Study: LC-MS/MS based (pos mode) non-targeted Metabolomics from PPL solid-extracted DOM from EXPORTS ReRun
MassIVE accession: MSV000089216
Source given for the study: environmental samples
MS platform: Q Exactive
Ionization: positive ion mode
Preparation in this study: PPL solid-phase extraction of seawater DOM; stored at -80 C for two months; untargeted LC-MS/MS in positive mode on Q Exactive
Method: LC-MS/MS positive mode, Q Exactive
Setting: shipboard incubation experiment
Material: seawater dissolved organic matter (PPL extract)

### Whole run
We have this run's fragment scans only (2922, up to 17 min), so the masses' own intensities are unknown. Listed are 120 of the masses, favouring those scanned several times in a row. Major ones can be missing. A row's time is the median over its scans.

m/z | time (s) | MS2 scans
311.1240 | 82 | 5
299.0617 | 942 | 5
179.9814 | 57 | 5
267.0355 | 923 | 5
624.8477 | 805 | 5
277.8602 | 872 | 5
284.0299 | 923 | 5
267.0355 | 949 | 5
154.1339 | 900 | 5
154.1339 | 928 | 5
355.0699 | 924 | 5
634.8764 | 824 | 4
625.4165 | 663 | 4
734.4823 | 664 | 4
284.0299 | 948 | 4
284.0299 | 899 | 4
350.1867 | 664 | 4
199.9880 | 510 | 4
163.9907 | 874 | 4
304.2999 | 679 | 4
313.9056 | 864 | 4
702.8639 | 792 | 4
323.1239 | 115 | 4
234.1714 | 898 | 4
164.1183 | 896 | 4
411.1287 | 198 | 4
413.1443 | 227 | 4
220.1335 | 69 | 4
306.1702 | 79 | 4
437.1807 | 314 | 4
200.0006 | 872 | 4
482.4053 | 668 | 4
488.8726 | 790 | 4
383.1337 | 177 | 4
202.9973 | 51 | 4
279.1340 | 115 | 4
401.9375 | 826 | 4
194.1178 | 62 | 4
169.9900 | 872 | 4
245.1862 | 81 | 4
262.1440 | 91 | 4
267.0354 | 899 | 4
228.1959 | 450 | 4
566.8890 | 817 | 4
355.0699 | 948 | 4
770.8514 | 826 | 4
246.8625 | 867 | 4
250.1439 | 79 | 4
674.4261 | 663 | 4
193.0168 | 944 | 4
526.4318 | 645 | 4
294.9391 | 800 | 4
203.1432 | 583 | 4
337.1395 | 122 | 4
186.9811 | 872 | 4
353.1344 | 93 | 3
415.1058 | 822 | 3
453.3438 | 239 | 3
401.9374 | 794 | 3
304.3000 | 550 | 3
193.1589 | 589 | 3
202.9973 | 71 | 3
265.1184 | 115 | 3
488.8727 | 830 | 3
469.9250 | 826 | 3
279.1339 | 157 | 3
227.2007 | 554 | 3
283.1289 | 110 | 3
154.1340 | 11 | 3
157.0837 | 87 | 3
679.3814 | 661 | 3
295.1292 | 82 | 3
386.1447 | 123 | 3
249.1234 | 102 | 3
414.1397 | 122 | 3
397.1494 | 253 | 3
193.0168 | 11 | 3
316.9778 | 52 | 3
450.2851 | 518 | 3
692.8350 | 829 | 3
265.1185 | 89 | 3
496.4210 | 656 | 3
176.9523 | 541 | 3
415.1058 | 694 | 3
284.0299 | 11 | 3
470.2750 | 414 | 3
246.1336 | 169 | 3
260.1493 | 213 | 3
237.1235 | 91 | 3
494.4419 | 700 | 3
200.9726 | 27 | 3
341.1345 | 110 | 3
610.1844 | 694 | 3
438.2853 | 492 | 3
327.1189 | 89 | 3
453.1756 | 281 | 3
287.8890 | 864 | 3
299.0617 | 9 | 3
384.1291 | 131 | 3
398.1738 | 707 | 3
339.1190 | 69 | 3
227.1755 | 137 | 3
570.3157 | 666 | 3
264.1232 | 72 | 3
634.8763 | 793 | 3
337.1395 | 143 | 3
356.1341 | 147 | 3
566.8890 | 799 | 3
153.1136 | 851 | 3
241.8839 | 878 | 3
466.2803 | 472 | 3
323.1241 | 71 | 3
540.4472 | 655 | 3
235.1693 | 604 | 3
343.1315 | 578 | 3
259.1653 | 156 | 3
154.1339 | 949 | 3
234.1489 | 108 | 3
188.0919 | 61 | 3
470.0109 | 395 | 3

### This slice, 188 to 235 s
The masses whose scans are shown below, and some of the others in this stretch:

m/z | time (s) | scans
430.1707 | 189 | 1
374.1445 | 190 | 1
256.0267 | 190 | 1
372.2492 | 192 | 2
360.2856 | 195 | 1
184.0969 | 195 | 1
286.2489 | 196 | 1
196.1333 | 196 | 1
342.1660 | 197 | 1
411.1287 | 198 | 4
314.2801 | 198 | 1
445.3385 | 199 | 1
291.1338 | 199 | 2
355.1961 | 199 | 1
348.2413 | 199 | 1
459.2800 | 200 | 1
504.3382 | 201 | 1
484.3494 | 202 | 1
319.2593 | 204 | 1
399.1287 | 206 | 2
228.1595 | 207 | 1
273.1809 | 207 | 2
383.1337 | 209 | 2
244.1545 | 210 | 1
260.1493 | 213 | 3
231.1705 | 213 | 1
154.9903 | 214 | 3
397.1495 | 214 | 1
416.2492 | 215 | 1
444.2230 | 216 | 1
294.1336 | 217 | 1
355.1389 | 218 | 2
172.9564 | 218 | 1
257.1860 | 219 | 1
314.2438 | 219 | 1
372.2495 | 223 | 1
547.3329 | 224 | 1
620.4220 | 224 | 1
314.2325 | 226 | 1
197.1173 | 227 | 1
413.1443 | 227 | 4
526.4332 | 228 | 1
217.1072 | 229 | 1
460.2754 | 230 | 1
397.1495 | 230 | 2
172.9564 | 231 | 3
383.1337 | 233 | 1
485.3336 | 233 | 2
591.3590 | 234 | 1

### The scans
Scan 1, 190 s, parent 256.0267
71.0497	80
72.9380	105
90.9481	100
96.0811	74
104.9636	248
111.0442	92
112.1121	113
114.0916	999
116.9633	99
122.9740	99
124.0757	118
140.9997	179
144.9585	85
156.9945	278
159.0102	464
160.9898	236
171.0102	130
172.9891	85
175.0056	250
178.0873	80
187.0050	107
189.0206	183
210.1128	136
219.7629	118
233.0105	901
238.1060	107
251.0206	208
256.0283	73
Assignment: Probably not a sample metabolite as such: iron adduct ion, FeC9H14NO4+. (p = 0.87)

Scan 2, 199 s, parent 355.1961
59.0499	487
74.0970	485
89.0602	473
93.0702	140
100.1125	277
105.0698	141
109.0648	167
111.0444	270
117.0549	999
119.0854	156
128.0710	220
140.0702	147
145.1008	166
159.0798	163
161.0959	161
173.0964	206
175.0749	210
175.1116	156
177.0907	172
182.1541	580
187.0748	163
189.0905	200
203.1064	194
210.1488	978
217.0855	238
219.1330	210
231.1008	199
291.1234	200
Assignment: Composition C15H31O9+; not identified further. A better scan would help confirm this.

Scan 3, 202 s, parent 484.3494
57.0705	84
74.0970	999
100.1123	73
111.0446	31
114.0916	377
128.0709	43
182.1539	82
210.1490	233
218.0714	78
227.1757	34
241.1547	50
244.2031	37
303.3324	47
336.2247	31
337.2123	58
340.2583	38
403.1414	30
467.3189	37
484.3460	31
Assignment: Likely formula C24H45N5O5 ([M+H]+, ion C24H46N5O5+). A better scan would help confirm this. (p = 0.91).
Annotated peaks: 484.3460 C24H46N5O5+ precursor | 337.2123 C18H29N2O4+ | 241.1547 C12H21N2O3+ | 218.0714 C14H8N3+ | 210.1490 C12H20NO2+ | 182.1539 C11H20NO+ | 128.0709 C6H10NO2+ | 114.0916 C6H12NO+ | 100.1123 C6H14N+ | 74.0970 C4H12N+ | 57.0705 C4H9+

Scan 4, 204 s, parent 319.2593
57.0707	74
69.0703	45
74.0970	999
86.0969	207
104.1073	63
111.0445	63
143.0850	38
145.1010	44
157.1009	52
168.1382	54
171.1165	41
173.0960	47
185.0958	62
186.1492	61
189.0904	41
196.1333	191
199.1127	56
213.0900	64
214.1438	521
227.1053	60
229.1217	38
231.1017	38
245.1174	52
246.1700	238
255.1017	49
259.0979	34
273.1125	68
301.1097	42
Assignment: Ion formula probably C16H35N2O4+. (p = 0.67).
Annotated peaks: 246.1700 C12H24NO4+ | 186.1492 C10H20NO2+ | 173.0960 C12H13O+ | 171.1165 C13H15+ | 168.1382 C10H18NO+ | 157.1009 C12H13+ | 145.1010 C11H13+ | 111.0445 C6H7O2+ | 104.1073 C5H14NO+ | 86.0969 C5H12N+ | 74.0970 C4H12N+ | 69.0703 C5H9+ | 57.0707 C4H9+

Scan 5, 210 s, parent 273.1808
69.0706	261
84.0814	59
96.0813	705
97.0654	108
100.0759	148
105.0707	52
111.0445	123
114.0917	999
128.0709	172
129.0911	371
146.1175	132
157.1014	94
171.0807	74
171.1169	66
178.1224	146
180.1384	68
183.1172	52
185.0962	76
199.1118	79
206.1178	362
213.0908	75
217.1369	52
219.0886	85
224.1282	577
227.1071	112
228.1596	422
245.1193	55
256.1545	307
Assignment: Composition C13H25N2O4+; not identified further. (p = 1.00). Likely class: Fatty Acyls.
Annotated peaks: 256.1545 C13H22NO4+ | 228.1596 C12H22NO3+ | 224.1282 C12H18NO3+ | 206.1178 C12H16NO2+ | 180.1384 C11H18NO+ | 178.1224 C11H16NO+ | 157.1014 C12H13+ | 146.1175 C7H16NO2+ | 129.0911 C7H13O2+ | 128.0709 C6H10NO2+ | 114.0917 C6H12NO+ | 111.0445 C6H7O2+ | 105.0707 C8H9+ | 100.0759 C5H10NO+ | 97.0654 C6H9O+ | 96.0813 C6H10N+ | 84.0814 C5H10N+ | 69.0706 C5H9+

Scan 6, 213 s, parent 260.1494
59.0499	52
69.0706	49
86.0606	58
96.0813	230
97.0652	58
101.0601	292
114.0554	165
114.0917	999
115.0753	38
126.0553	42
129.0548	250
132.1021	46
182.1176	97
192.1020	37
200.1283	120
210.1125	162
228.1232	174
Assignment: Likely formula C12H21NO5 ([M+H]+, ion C12H22NO5+). (p = 1.00). Likely class: Fatty Acyls.
Annotated peaks: 228.1232 C11H18NO4+ | 210.1125 C11H16NO3+ | 200.1283 C10H18NO3+ | 182.1176 C10H16NO2+ | 132.1021 C6H14NO2+ | 129.0548 C6H9O3+ | 126.0553 C6H8NO2+ | 114.0917 C6H12NO+ | 114.0554 C5H8NO2+ | 101.0601 C5H9O2+ | 97.0652 C6H9O+ | 96.0813 C6H10N+ | 86.0606 C4H8NO+ | 69.0706 C5H9+ | 59.0499 C3H7O+

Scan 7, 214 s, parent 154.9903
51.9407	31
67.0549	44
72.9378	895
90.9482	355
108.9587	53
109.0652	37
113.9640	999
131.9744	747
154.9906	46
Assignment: Likely inorganic or metal-containing ion. (p = 0.80)

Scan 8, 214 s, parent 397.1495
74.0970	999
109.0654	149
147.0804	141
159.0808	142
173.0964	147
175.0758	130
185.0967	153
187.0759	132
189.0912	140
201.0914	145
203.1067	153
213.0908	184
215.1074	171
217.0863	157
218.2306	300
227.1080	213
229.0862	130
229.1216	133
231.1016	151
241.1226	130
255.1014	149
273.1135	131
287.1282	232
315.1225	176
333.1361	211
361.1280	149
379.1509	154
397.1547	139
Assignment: Likely formula C19H24O9 ([M+H]+, ion C19H25O9+). (p = 0.89).
Annotated peaks: 397.1547 C19H25O9+ precursor | 287.1282 C17H19O4+ | 273.1135 C16H17O4+ | 255.1014 C16H15O3+ | 241.1226 C16H17O2+ | 231.1016 C14H15O3+ | 229.0862 C14H13O3+ | 227.1080 C15H15O2+ | 217.0863 C13H13O3+ | 215.1074 C14H15O2+ | 213.0908 C14H13O2+ | 203.1067 C13H15O2+ | 201.0914 C13H13O2+ | 189.0912 C12H13O2+ | 187.0759 C12H11O2+ | 185.0967 C13H13O+ | 175.0758 C11H11O2+ | 173.0964 C12H13O+ | 159.0808 C11H11O+ | 147.0804 C10H11O+ | 109.0654 C7H9O+

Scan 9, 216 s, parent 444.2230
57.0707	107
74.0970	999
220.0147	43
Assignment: By mass alone: 74.0970 C4H12N+. Formula candidates: C21H34NO9+ 0.56.

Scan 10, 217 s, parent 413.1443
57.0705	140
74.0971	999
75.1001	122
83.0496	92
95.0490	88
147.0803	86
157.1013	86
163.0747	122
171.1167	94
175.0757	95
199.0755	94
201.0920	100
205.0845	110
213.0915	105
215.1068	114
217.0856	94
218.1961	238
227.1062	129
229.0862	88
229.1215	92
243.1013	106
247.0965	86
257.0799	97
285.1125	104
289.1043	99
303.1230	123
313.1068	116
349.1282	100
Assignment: Likely formula C19H24O10 ([M+H]+, ion C19H25O10+). Some main peaks are unassigned, so the spectrum may be mixed.

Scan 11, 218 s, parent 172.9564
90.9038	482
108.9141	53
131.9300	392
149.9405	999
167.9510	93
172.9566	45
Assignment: Likely inorganic or metal-containing ion. (p = 0.80)

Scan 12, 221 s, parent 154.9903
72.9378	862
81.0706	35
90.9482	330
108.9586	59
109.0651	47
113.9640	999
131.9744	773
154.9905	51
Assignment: Likely inorganic or metal-containing ion. (p = 0.80)

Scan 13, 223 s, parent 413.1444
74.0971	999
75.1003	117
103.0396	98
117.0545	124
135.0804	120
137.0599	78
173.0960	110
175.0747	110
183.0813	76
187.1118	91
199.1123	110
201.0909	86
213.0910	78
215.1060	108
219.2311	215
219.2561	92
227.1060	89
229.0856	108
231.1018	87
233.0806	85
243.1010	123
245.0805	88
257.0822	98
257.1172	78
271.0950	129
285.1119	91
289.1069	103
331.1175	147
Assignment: Ion formula probably C19H25O10+. Some main peaks are unassigned, so the spectrum may be mixed.

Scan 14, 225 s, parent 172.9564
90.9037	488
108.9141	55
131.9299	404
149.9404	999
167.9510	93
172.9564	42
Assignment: Likely inorganic or metal-containing ion. (p = 0.80)

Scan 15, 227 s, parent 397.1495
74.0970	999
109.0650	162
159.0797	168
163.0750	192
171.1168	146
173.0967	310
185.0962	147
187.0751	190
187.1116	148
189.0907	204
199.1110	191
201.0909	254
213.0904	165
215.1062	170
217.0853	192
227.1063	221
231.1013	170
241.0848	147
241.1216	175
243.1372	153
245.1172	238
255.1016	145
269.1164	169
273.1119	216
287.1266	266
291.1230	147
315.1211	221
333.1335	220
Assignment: Ion formula probably C19H25O9+. A better scan would help confirm this.

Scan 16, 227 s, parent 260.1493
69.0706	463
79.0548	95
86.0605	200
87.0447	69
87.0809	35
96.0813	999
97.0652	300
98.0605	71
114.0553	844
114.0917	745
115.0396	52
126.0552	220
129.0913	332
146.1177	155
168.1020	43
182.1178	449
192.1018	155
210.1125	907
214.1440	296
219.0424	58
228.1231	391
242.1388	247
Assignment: Likely formula C12H21NO5 ([M+H]+, ion C12H22NO5+). (p = 1.00).
Annotated peaks: 242.1388 C12H20NO4+ | 228.1231 C11H18NO4+ | 214.1440 C11H20NO3+ | 210.1125 C11H16NO3+ | 192.1018 C11H14NO2+ | 182.1178 C10H16NO2+ | 168.1020 C9H14NO2+ | 146.1177 C7H16NO2+ | 129.0913 C7H13O2+ | 126.0552 C6H8NO2+ | 115.0396 C5H7O3+ | 114.0917 C6H12NO+ | 114.0553 C5H8NO2+ | 98.0605 C5H8NO+ | 97.0652 C6H9O+ | 96.0813 C6H10N+ | 87.0447 C4H7O2+ | 86.0605 C4H8NO+ | 79.0548 C6H7+ | 69.0706 C5H9+
Possible structures for C12H21NO5 [M+H]+ (probability): COC(=O)CCCCCNC(=O)CCCC(=O)O (in silico), p=0.15 | 6-(5-carboxypentylamino)-6-oxohexanoic acid, O=C(O)CCCCCNC(=O)CCCCC(=O)O, p=0.05 | none of these, p=0.80

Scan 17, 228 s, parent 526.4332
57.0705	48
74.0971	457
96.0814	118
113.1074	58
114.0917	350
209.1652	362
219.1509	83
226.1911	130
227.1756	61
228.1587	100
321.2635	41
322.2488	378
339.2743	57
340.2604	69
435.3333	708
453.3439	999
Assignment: By mass alone: 114.0917 C6H12NO+, 113.1074 C6H13N2+, 96.0814 C6H10N+, 74.0971 C4H12N+.

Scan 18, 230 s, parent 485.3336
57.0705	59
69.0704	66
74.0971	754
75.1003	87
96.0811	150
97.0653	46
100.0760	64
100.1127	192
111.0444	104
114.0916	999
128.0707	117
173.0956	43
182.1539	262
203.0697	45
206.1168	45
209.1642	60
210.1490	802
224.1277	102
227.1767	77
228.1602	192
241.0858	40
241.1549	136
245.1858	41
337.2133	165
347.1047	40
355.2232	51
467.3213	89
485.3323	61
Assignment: Likely formula C24H44N4O6 ([M+H]+, ion C24H45N4O6+). A better scan would help confirm this. (p = 0.91).
Annotated peaks: 485.3323 C24H45N4O6+ precursor | 355.2232 C18H31N2O5+ | 337.2133 C18H29N2O4+ | 245.1858 C12H25N2O3+ | 241.1549 C12H21N2O3+ | 228.1602 C12H22NO3+ | 227.1767 C12H23N2O2+ | 224.1277 C10H16N4O2+• | 210.1490 C12H20NO2+ | 182.1539 C11H20NO+ | 128.0707 C6H10NO2+ | 114.0916 C6H12NO+ | 111.0444 C6H7O2+ | 100.1127 C6H14N+ | 100.0760 C5H10NO+ | 97.0653 C6H9O+ | 96.0811 C6H10N+ | 74.0971 C4H12N+ | 69.0704 C5H9+ | 57.0705 C4H9+

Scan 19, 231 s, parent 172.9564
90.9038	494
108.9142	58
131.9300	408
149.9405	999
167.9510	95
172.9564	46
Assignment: Likely inorganic or metal-containing ion. (p = 0.80)

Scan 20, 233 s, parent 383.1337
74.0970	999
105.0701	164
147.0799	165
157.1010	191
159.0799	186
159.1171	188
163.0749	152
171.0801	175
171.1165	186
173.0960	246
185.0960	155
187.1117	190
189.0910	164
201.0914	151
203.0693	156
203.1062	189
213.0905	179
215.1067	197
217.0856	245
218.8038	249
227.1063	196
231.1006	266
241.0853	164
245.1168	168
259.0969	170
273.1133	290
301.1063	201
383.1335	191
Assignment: Likely formula C18H22O9 ([M+H]+, ion C18H23O9+). (p = 0.91).
Annotated peaks: 383.1335 C18H23O9+ precursor | 273.1133 C16H17O4+ | 259.0969 C15H15O4+ | 217.0856 C13H13O3+ | 215.1067 C14H15O2+ | 201.0914 C13H13O2+ | 189.0910 C12H13O2+ | 187.1117 C13H15O+ | 185.0960 C13H13O+ | 173.0960 C12H13O+ | 171.1165 C13H15+ | 171.0801 C12H11O+ | 163.0749 C10H11O2+ | 159.1171 C12H15+ | 157.1010 C12H13+ | 105.0701 C8H9+

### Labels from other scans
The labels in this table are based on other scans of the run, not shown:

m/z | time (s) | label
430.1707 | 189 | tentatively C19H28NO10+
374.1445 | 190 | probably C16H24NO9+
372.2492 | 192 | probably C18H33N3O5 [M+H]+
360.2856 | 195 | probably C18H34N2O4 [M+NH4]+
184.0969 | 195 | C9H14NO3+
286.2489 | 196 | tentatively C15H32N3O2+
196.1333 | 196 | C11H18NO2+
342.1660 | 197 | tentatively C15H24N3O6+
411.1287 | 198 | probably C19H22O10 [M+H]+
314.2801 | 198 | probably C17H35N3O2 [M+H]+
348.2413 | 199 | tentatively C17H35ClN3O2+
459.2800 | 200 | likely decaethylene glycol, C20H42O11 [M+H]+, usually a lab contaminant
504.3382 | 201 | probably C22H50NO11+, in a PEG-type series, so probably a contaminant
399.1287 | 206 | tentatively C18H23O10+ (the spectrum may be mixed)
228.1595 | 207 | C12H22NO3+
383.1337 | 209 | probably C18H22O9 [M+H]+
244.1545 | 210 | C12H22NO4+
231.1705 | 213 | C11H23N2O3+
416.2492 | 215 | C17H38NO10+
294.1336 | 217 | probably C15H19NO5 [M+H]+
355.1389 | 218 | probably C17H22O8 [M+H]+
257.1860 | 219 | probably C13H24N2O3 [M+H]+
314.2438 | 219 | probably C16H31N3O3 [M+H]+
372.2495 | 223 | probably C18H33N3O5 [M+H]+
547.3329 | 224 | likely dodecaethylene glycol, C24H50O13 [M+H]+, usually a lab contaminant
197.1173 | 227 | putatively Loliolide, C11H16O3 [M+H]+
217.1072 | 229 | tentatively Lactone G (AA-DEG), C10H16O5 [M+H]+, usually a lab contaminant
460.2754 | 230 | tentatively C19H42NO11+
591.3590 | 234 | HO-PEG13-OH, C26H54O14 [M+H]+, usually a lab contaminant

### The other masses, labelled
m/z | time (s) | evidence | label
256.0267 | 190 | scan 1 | probably an iron adduct ion
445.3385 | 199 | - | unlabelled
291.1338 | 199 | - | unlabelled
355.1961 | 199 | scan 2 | probably C15H31O9+
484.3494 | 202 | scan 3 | probably C24H45N5O5 [M+H]+
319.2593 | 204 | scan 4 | tentatively C16H35N2O4+
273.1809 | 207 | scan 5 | C13H25N2O4+
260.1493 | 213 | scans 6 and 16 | probably C12H21NO5 [M+H]+
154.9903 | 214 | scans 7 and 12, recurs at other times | probably an inorganic or metal-containing ion (perhaps background, or a peak's tail)
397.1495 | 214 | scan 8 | probably C19H24O9 [M+H]+
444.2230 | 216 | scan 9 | unlabelled
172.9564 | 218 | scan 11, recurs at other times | probably an inorganic or metal-containing ion (perhaps background, or a peak's tail)
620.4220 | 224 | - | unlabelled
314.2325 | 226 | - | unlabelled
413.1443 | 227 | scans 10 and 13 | probably C19H24O10 [M+H]+ (the spectrum may be mixed)
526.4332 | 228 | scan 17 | unlabelled
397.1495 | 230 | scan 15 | tentatively C19H25O9+
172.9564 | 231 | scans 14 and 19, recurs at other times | probably an inorganic or metal-containing ion (perhaps background, or a peak's tail)
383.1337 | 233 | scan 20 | probably C18H22O9 [M+H]+
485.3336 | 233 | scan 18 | probably C24H44N4O6 [M+H]+